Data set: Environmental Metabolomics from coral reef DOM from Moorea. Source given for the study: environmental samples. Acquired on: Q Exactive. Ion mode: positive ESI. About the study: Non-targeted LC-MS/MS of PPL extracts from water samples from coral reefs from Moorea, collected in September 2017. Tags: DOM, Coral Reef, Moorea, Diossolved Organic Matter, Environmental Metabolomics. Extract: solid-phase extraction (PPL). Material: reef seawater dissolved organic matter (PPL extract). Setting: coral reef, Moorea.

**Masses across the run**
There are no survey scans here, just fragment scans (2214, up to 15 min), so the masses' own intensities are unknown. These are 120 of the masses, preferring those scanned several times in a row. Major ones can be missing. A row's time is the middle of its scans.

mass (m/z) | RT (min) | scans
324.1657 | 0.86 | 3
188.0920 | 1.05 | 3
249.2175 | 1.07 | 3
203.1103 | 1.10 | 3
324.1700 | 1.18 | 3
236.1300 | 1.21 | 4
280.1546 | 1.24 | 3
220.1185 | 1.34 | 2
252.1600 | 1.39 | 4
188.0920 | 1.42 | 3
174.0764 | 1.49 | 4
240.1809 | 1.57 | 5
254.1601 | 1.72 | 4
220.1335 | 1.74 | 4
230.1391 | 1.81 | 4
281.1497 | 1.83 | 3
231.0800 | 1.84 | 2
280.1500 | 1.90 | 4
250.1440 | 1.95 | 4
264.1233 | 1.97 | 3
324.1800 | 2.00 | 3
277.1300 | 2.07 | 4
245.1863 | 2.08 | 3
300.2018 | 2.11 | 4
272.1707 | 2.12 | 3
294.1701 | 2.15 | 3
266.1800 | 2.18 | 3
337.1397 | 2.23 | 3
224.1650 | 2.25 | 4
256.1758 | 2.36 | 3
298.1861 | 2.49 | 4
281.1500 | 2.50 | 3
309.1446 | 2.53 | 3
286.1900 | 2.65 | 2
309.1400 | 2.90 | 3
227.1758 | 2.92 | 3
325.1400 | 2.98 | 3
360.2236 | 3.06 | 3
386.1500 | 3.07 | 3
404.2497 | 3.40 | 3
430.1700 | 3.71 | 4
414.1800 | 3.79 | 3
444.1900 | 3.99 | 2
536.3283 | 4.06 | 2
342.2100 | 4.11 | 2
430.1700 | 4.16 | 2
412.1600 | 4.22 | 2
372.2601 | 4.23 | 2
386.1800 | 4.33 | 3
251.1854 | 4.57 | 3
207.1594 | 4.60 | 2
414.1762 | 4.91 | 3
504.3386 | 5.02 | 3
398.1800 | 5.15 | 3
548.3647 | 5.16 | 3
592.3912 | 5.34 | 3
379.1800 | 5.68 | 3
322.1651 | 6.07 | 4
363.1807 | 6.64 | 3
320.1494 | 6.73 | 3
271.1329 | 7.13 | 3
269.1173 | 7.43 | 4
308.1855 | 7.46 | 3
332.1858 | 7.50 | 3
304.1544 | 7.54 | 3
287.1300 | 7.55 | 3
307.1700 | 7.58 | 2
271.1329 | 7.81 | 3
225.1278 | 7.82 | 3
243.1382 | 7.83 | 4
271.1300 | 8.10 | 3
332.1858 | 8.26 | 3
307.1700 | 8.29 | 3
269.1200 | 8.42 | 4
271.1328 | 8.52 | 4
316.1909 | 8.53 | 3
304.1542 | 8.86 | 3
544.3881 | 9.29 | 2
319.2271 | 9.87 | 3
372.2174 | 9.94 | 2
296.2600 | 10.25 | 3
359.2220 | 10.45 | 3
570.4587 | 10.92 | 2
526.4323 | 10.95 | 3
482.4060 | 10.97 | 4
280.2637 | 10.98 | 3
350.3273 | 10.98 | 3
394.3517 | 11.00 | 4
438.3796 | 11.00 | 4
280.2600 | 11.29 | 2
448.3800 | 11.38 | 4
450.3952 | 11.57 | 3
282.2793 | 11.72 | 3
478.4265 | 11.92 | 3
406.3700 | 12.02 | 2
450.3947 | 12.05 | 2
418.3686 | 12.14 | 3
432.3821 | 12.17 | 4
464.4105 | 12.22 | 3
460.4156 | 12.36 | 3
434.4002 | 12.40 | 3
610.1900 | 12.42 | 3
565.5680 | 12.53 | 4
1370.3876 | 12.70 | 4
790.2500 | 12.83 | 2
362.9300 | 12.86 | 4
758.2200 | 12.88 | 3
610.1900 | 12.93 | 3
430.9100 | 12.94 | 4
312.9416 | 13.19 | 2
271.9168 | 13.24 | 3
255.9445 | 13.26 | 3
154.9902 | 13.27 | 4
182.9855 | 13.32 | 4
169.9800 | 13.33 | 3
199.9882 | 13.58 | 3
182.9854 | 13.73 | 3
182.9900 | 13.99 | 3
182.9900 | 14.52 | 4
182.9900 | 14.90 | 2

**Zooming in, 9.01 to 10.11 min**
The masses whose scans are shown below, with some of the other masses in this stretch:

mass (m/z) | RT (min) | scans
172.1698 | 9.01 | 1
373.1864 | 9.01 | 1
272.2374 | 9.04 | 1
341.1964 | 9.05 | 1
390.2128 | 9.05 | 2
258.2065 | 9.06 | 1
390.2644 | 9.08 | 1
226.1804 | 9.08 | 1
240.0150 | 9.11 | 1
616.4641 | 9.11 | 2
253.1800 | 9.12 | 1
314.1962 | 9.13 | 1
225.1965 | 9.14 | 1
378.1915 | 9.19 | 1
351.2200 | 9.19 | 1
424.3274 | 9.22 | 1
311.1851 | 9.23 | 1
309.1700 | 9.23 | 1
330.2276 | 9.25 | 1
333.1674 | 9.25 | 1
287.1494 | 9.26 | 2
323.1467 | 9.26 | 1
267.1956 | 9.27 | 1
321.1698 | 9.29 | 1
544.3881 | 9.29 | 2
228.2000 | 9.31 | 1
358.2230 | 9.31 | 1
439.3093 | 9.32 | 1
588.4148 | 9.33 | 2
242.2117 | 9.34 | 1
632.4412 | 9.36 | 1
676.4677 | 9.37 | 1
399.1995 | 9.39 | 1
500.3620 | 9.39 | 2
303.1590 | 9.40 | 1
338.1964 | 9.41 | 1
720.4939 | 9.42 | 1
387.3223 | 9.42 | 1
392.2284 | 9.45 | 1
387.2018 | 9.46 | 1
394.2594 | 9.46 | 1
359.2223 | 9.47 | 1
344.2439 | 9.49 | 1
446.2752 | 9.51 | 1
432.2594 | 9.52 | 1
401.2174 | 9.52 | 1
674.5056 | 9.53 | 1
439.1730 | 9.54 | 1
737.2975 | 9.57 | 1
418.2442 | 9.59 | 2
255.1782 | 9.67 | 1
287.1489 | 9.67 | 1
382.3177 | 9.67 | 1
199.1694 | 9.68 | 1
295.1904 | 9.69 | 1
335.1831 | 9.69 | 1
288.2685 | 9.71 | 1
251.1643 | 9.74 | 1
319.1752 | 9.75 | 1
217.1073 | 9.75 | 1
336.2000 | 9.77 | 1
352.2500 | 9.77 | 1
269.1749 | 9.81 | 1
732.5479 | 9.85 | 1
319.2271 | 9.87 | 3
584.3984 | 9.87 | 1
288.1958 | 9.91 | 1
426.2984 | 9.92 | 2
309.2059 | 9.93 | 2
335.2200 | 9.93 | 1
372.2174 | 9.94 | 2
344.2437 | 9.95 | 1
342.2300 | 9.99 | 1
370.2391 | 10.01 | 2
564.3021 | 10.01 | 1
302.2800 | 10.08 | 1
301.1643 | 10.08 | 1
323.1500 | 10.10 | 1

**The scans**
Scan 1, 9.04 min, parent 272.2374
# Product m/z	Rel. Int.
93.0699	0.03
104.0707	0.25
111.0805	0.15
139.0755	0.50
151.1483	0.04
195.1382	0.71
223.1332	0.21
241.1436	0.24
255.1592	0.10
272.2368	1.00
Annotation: By mass alone: 151.1483 C11H19+.

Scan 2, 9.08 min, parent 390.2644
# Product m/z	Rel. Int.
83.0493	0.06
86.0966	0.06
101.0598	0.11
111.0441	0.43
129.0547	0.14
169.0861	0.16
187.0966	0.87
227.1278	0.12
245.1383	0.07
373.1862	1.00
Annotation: Best ion formula, uncertain: C23H36NO4+. This scan alone may not settle the call.
Assigned peaks: 83.0493 C5H7O+; 86.0966 C5H12N+; 101.0598 C5H9O2+; 111.0441 C6H7O2+; 129.0547 C6H9O3+; 169.0861 C9H13O3+; 187.0966 C9H15O4+; 227.1278 C12H19O4+ (C11H17N lost)

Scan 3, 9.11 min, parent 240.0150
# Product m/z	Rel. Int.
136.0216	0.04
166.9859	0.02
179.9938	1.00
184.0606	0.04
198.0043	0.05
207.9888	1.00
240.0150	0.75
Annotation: Likely methyl 2-(1,3-benzothiazol-2-ylsulfanyl)acetate, COC(=O)CSc1nc2ccccc2s1 (C10H9NO2S2, [M+H]+). Likely class: Benzothiazoles.
Possible structures for C10H9NO2S2 [M+H]+ (probability): methyl 2-(1,3-benzothiazol-2-ylsulfanyl)acetate, COC(=O)CSc1nc2ccccc2s1, p=0.80; none of these, p=0.20
Assigned peaks: 136.0216 C7H6NS+ (C3H4O2S lost); 179.9938 C8H6NS2+ (C2H4O2 lost); 198.0043 C8H8NOS2+ (C2H2O lost); 207.9888 C9H6NOS2+ (CH4O lost); 240.0150 precursor

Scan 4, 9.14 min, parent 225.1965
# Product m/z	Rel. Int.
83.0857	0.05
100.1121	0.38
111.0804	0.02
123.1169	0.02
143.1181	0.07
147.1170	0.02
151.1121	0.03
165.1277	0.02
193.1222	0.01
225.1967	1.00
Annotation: [M+H]+ of C13H24N2O; probably Dicyclohexylurea, O=C(NC1CCCCC1)NC1CCCCC1 or a near isomer. Likely class: Organic carbonic acids and derivatives.
Possible structures for C13H24N2O [M+H]+ (probability): Dicyclohexylurea, O=C(NC1CCCCC1)NC1CCCCC1, p=0.35; none of these, p=0.65
Assigned peaks: 83.0857 C6H11+ (C7H14N2O lost); 100.1121 C6H14N+ (C7H11NO lost); 111.0804 C7H11O+ (C6H14N2 lost); 123.1169 C9H15+ (C4H10N2O lost); 143.1181 C7H15N2O+ (C6H10 lost); 147.1170 C11H15+; 151.1121 C10H15O+ (C3H10N2 lost); 165.1277 C11H17O+ (C2H8N2 lost); 225.1967 precursor

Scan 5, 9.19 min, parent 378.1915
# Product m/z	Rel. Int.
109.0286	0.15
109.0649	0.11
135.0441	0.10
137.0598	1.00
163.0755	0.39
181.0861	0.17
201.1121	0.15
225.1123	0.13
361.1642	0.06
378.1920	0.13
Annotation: Tentatively Dibenzo-18-crown-6, c1ccc2c(c1)OCCOCCOc1ccccc1OCCOCCO2 (C20H24O6, [M+NH4]+). Likely class: Organooxygen compounds.
Possible structures for C20H24O6 [M+NH4]+ (probability): Dibenzo-18-crown-6, c1ccc2c(c1)OCCOCCOc1ccccc1OCCOCCO2, p=0.69; c1ccc2c(c1)OCCOCCOCCOc1ccccc1OCCO2, p=0.07; none of these, p=0.24
Assigned peaks: 109.0286 C6H5O2+; 109.0649 C7H9O+; 135.0441 C8H7O2+; 137.0598 C8H9O2+; 163.0755 C10H11O2+; 181.0861 C10H13O3+ (C10H15NO3 lost); 201.1121 C10H17O4+ (C10H11NO2 lost); 225.1123 C12H17O4+ (C8H11NO2 lost); 361.1642 C20H25O6+ (NH3 lost); 378.1920 precursor

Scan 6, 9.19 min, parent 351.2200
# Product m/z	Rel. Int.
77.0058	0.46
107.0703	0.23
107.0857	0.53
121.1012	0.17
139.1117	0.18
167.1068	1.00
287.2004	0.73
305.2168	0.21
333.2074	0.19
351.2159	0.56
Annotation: By mass alone: 139.1117 C9H15O+, 121.1012 C9H13+, 107.0857 C8H11+, 107.0703 C4H11O3+.

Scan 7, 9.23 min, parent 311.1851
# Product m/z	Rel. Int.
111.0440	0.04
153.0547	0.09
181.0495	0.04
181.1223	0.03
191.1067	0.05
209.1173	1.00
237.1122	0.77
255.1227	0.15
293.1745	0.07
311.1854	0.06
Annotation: C17H27O5+; most likely C17H26O5 as [M+H]+. No structure assigned.
Assigned peaks: 111.0440 C6H7O2+; 153.0547 C8H9O3+ (C9H18O2 lost); 181.0495 C9H9O4+ (C8H18O lost); 191.1067 C12H15O2+ (C5H12O3 lost); 209.1173 C12H17O3+ (C5H10O2 lost); 237.1122 C13H17O4+ (C4H10O lost); 255.1227 C13H19O5+ (C4H8 lost); 293.1745 C17H25O4+ (H2O lost); 311.1854 precursor

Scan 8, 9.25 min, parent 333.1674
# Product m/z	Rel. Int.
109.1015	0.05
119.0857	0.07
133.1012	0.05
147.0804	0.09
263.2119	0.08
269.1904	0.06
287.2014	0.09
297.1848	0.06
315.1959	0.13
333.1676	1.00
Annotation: Elutes with scan 7, and together they fit one molecule, C17H26O5, as [M+H]+ there and [M+Na]+ here. So this ion is probably C17H26NaO5+.
Assigned peaks: 109.1015 C8H13+; 119.0857 C9H11+; 133.1012 C10H13+; 147.0804 C10H11O+ (C7H15NaO4 lost); 333.1676 precursor

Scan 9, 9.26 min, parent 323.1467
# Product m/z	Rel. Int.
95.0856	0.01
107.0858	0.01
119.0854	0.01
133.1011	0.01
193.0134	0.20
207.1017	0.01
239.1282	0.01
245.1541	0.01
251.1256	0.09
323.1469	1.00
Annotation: Best ion formula, uncertain: C15H24NaO6+. This scan alone may not settle the call.

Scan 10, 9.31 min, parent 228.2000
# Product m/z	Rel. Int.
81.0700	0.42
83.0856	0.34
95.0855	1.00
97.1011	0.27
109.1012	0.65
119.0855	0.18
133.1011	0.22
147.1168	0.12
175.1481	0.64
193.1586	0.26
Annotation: Unassigned.

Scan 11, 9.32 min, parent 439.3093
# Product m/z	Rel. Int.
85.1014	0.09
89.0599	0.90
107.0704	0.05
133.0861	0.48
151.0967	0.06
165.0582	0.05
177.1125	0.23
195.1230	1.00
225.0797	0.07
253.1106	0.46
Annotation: By mass alone: 151.0967 C6H15O4+, 133.0861 C6H13O3+, 89.0599 C4H9O2+, 85.1014 C6H13+. Formula candidates: C22H47O6S+ 0.47.

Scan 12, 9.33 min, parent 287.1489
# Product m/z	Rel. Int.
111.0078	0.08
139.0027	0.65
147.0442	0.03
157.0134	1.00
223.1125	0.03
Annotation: C14H23O6+; most likely C14H22O6 as [M+H]+. No structure assigned.
Assigned peaks: 111.0078 C5H3O3+ (C9H20O3 lost); 157.0134 C6H5O5+ (C8H18O lost)

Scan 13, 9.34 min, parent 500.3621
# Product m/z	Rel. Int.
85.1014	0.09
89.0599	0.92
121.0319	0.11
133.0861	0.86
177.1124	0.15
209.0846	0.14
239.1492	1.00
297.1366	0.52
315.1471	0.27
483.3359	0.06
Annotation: By mass alone: 133.0861 C6H13O3+, 89.0599 C4H9O2+, 85.1014 C6H13+.

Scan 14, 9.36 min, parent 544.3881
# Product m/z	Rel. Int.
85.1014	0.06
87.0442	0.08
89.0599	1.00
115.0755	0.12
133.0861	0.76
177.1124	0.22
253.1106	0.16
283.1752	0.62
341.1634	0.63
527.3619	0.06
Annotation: By mass alone: 133.0861 C6H13O3+, 115.0755 C6H11O2+, 89.0599 C4H9O2+, 87.0442 C4H7O2+, 85.1014 C6H13+.

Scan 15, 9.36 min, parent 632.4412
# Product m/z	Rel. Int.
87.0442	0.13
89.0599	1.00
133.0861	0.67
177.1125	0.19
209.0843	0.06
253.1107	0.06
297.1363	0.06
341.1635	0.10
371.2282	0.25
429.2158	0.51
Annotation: By mass alone: 133.0861 C6H13O3+, 89.0599 C4H9O2+, 87.0442 C4H7O2+.

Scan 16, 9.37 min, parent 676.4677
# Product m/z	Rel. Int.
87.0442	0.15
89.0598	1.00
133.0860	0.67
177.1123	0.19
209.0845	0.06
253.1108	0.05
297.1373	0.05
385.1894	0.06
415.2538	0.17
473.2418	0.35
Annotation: By mass alone: 133.0860 C6H13O3+, 89.0598 C4H9O2+, 87.0442 C4H7O2+.

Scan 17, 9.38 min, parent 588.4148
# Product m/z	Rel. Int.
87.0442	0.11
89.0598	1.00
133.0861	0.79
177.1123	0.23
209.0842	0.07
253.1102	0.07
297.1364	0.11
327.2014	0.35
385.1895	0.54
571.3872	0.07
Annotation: Best ion formula, uncertain: C28H62NO9S+.
Assigned peaks: 87.0442 C4H7O2+; 89.0598 C4H9O2+; 133.0861 C6H13O3+; 177.1123 C8H17O4+; 209.0842 C8H17O4S+; 327.2014 C14H31O8+; 571.3872 C28H59O9S+ (NH3 lost)

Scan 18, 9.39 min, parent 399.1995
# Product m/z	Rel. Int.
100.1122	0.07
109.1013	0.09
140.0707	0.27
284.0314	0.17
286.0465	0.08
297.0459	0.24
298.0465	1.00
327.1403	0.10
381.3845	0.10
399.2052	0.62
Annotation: By mass alone: 140.0707 C7H10NO2+, 109.1013 C8H13+, 100.1122 C6H14N+.

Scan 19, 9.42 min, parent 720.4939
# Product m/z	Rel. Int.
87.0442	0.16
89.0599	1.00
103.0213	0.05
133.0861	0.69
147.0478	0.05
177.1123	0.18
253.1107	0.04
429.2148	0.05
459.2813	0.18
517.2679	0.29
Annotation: By mass alone: 133.0861 C6H13O3+, 89.0599 C4H9O2+, 87.0442 C4H7O2+.

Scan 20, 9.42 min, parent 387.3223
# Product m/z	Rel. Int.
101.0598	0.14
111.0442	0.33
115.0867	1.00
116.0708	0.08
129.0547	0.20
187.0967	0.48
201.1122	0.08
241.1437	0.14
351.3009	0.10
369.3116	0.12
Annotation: C21H43N2O4+; most likely C21H42N2O4 as [M+H]+. No structure assigned. This scan alone may not settle the call.
Assigned peaks: 101.0598 C5H9O2+; 111.0442 C6H7O2+; 115.0867 C5H11N2O+; 116.0708 C5H10NO2+; 129.0547 C6H9O3+; 187.0967 C9H15O4+; 201.1122 C10H17O4+ (C11H26N2 lost); 351.3009 C21H39N2O2+ (2 H2O lost); 369.3116 C21H41N2O3+ (H2O lost)

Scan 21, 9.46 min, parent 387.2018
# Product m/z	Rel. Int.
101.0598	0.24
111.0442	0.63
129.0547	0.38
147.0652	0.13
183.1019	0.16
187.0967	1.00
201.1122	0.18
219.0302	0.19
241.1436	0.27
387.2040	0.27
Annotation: C19H31O8+; most likely C19H30O8 as [M+H]+. No structure assigned.
Assigned peaks: 101.0598 C5H9O2+; 111.0442 C6H7O2+; 129.0547 C6H9O3+; 147.0652 C6H11O4+; 183.1019 C10H15O3+; 187.0967 C9H15O4+; 201.1122 C10H17O4+ (C9H14O4 lost); 241.1436 C13H21O4+ (C6H10O4 lost); 387.2040 precursor

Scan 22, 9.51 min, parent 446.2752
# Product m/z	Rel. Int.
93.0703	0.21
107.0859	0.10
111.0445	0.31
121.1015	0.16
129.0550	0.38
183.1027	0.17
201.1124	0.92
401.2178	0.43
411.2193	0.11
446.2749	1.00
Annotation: C22H40NO8+; most likely C22H36O8 as [M+NH4]+. No structure assigned.
Assigned peaks: 93.0703 C7H9+; 107.0859 C8H11+; 111.0445 C6H7O2+; 121.1015 C9H13+; 129.0550 C6H9O3+; 183.1027 C10H15O3+; 201.1124 C10H17O4+; 401.2178 C20H33O8+ (C2H7N lost); 446.2749 precursor

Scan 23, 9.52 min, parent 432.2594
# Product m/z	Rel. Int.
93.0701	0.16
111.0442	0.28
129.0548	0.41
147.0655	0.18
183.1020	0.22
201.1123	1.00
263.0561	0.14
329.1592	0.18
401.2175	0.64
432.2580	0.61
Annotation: Best ion formula, uncertain: C21H38NO8+.
Assigned peaks: 93.0701 C7H9+; 111.0442 C6H7O2+; 129.0548 C6H9O3+; 147.0655 C6H11O4+; 183.1020 C10H15O3+; 201.1123 C10H17O4+; 329.1592 C16H25O7+ (C5H13NO lost); 401.2175 C20H33O8+ (CH5N lost); 432.2580 precursor

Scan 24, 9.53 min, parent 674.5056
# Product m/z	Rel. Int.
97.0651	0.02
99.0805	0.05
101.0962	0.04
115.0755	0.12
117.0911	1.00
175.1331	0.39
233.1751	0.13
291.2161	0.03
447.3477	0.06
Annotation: Likely PPG (11), CC(O)COC(C)COC(C)COC(C)COC(C)COC(C)COC(C)COC(C)COC(C)COC(C)COC(C)CO (C33H68O12, [M+NH4]+). Likely class: Organooxygen compounds.
Possible structures for C33H68O12 [M+NH4]+ (probability): PPG (11), CC(O)COC(C)COC(C)COC(C)COC(C)COC(C)COC(C)COC(C)COC(C)COC(C)COC(C)CO, p=0.71; none of these, p=0.29
Assigned peaks: 99.0805 C6H11O+; 101.0962 C6H13O+; 115.0755 C6H11O2+; 117.0911 C6H13O2+; 175.1331 C9H19O3+; 233.1751 C12H25O4+

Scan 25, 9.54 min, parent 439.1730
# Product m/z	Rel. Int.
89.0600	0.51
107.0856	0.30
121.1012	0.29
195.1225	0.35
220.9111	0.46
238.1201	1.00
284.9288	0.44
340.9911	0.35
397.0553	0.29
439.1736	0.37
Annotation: Tentatively (AA-BD)2 cylic, O=C1CCCCC(=O)OCCCCOC(=O)CCCCC(=O)OCCCCO1 (C20H32O8, [M+K]+). Another ion of the same compound would help confirm this.
Assigned peaks: 89.0600 C4H9O2+; 107.0856 C8H11+; 121.1012 C9H13+; 195.1225 C8H19O5+; 238.1201 C13H18O4+•; 439.1736 precursor

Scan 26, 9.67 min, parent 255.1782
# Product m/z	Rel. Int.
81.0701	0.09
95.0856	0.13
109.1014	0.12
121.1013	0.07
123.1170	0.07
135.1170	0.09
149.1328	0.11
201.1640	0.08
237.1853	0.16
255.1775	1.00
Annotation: By mass alone: 149.1328 C11H17+, 135.1170 C10H15+, 123.1170 C9H15+, 121.1013 C9H13+, 109.1014 C8H13+, 95.0856 C7H11+, 81.0701 C6H9+.

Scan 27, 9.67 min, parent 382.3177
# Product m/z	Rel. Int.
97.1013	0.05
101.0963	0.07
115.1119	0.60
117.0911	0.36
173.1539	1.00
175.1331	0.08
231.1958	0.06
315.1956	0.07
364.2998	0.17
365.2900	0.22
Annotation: By mass alone: 173.1539 C10H21O2+, 117.0911 C6H13O2+, 115.1119 C7H15O+, 101.0963 C6H13O+, 97.1013 C7H13+.

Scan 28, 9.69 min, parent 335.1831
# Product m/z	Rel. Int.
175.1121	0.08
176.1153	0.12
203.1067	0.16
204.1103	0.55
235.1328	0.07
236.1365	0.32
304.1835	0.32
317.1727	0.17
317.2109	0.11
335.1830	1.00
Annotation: Best ion formula, uncertain: C17H28NaO5+. Another ion of the same compound would help confirm this.

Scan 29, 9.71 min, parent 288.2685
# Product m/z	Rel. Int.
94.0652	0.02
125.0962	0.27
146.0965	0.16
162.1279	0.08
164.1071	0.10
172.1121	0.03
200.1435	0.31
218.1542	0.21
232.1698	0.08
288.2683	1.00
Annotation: By mass alone: 162.1279 C11H16N+, 146.0965 C10H12N+, 94.0652 C6H8N+.

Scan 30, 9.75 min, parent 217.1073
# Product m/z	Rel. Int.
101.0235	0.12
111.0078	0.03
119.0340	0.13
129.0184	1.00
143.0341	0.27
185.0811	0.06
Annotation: C10H17O5+; most likely C10H16O5 as [M+H]+. No structure assigned.
Assigned peaks: 101.0235 C4H5O3+ (C6H12O2 lost); 119.0340 C4H7O4+ (C6H10O lost); 129.0184 C5H5O4+ (C5H12O lost); 143.0341 C6H7O4+ (C4H10O lost); 185.0811 C9H13O4+ (CH4O lost)

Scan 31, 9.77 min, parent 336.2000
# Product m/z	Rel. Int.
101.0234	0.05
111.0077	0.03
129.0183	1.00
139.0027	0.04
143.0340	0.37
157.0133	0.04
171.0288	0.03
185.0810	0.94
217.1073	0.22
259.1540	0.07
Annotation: By mass alone: 129.0183 C5H5O4+.

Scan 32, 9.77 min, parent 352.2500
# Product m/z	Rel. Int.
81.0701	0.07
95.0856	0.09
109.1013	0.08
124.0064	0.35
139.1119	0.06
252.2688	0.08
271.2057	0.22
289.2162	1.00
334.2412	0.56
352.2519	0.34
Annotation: By mass alone: 139.1119 C9H15O+, 109.1013 C8H13+, 95.0856 C7H11+, 81.0701 C6H9+.

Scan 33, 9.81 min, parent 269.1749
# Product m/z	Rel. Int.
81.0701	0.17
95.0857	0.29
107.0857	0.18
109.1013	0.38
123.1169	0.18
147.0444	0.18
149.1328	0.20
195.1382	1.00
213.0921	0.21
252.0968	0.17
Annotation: C15H25O4+; most likely C15H24O4 as [M+H]+. No structure assigned.
Assigned peaks: 81.0701 C6H9+ (C9H16O4 lost); 95.0857 C7H11+ (C8H14O4 lost); 107.0857 C8H11+ (C7H14O4 lost); 109.1013 C8H13+ (C7H12O4 lost); 123.1169 C9H15+ (C6H10O4 lost); 147.0444 C9H7O2+; 149.1328 C11H17+ (C4H8O4 lost); 195.1382 C12H19O2+ (C3H6O2 lost)

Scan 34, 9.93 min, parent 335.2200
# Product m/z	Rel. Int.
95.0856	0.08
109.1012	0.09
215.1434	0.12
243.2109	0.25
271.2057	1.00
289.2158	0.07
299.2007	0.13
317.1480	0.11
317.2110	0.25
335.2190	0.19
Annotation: The ion is C18H32NaO4+. Another ion of the same compound would help confirm this.

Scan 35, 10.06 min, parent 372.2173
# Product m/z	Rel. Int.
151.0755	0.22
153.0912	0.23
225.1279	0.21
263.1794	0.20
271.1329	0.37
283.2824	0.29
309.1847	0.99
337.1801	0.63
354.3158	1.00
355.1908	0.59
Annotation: C22H30NO4+; most likely C22H26O4 as [M+NH4]+. No structure assigned.
Assigned peaks: 151.0755 C9H11O2+; 153.0912 C9H13O2+; 225.1279 C16H17O+ (C6H13NO3 lost); 263.1794 C20H23+ (C2H7NO4 lost); 271.1329 C17H19O3+ (C5H11NO lost); 309.1847 C21H25O2+ (CH5NO2 lost); 337.1801 C22H25O3+ (H2O + NH3 lost); 355.1908 C22H27O4+ (NH3 lost)

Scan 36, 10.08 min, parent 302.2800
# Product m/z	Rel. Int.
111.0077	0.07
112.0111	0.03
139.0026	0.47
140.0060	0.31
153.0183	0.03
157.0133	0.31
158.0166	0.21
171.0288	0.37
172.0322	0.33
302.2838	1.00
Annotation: Not annotated.

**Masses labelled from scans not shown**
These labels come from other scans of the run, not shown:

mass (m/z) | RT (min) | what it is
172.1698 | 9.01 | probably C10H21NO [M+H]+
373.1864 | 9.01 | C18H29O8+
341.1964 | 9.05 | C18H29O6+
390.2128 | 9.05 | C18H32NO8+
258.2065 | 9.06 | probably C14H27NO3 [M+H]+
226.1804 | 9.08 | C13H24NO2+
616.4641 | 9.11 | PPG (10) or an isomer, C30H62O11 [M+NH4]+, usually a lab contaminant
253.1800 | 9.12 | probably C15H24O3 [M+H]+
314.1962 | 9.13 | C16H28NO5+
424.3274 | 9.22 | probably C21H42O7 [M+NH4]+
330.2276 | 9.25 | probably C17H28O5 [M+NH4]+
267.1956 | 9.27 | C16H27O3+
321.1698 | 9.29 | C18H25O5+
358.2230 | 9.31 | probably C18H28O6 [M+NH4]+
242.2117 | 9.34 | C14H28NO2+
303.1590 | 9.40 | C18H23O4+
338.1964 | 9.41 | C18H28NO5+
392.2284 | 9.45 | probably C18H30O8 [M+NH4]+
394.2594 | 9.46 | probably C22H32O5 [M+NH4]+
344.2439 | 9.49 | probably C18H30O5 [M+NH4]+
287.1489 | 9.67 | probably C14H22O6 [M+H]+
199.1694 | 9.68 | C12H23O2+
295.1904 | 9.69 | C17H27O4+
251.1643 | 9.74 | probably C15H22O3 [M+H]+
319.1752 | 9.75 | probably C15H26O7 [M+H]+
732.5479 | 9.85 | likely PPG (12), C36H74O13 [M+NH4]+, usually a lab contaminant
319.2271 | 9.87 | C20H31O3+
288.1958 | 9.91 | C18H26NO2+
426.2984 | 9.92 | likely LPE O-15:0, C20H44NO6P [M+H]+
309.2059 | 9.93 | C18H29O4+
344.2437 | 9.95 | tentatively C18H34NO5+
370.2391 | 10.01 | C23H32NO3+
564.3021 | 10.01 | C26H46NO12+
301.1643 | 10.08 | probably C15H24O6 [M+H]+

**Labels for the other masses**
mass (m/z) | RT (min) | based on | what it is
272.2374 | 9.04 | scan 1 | unlabelled
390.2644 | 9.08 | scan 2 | tentatively C23H36NO4+
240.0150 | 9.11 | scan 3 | likely methyl 2-(1,3-benzothiazol-2-ylsulfanyl)acetate, C10H9NO2S2 [M+H]+, usually a lab contaminant
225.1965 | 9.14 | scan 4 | likely Dicyclohexylurea or an isomer, C13H24N2O [M+H]+, usually a lab contaminant
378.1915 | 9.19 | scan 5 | tentatively Dibenzo-18-crown-6, C20H24O6 [M+NH4]+, usually a lab contaminant
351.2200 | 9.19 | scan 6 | unlabelled
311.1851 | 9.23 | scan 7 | probably C17H26O5 [M+H]+
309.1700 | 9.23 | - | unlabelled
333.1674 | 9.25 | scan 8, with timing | probably [M+Na]+ of the molecule that gives 311.1851 (C17H26O5)
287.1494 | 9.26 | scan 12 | probably C14H22O6 [M+H]+
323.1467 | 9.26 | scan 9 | tentatively C15H24NaO6+
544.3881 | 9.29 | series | likely an ethoxylated polymer, in a series 44.026 Da apart in neutral mass
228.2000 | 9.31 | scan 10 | unlabelled
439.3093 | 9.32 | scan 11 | unlabelled
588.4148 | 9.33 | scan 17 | tentatively C28H62NO9S+, in a PEG-type series, so probably a contaminant
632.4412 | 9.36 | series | likely an ethoxylated polymer, in a series 44.026 Da apart in neutral mass
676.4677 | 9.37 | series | likely an ethoxylated polymer, in a series 44.026 Da apart in neutral mass
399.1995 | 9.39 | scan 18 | unlabelled
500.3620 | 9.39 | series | likely an ethoxylated polymer, in a series 44.026 Da apart in neutral mass
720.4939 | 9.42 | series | likely an ethoxylated polymer, in a series 44.026 Da apart in neutral mass
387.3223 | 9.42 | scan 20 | probably C21H42N2O4 [M+H]+
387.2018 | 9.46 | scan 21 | probably C19H30O8 [M+H]+
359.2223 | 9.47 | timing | probably [M+H-H2O]+ of the molecule that gives 394.2594 (C22H32O5)
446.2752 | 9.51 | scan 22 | probably C22H36O8 [M+NH4]+
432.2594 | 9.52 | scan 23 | tentatively C21H38NO8+
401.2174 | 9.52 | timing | probably [M+H]+ of the molecule that gives 439.1730 (tentatively (AA-BD)2 cylic), usually a lab contaminant
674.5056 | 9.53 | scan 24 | likely PPG (11), C33H68O12 [M+NH4]+, usually a lab contaminant
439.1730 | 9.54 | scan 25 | tentatively (AA-BD)2 cylic, C20H32O8 [M+K]+, usually a lab contaminant
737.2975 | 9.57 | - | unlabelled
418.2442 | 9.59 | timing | probably [M+NH4]+ of the molecule that gives 439.1730 (tentatively (AA-BD)2 cylic), usually a lab contaminant
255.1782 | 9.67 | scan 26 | unlabelled
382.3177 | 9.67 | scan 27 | unlabelled
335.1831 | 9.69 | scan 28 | tentatively C17H28NaO5+
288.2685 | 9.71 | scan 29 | unlabelled
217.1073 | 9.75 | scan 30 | probably C10H16O5 [M+H]+
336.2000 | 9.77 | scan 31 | unlabelled
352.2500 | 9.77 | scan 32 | unlabelled
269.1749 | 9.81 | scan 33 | probably C15H24O4 [M+H]+
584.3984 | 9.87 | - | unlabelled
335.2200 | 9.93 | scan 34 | probably C18H32NaO4+
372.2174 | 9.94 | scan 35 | probably C22H26O4 [M+NH4]+
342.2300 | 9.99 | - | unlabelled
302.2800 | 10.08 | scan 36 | unlabelled
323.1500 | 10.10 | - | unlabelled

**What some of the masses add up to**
- At 9.23 min, 2 masses probably come from one molecule, C17H26O5: 311.1851 [M+H]+ and 333.1674 [M+Na]+.
- At 9.46 min, 2 masses probably come from one molecule, C22H32O5: 394.2594 [M+NH4]+ and 359.2223 [M+H-H2O]+.
- At 9.54 min, 3 masses probably come from one molecule, tentatively (AA-BD)2 cylic (C20H32O8), usually a lab contaminant: 439.1730 [M+K]+, 401.2174 [M+H]+ and 418.2442 [M+NH4]+.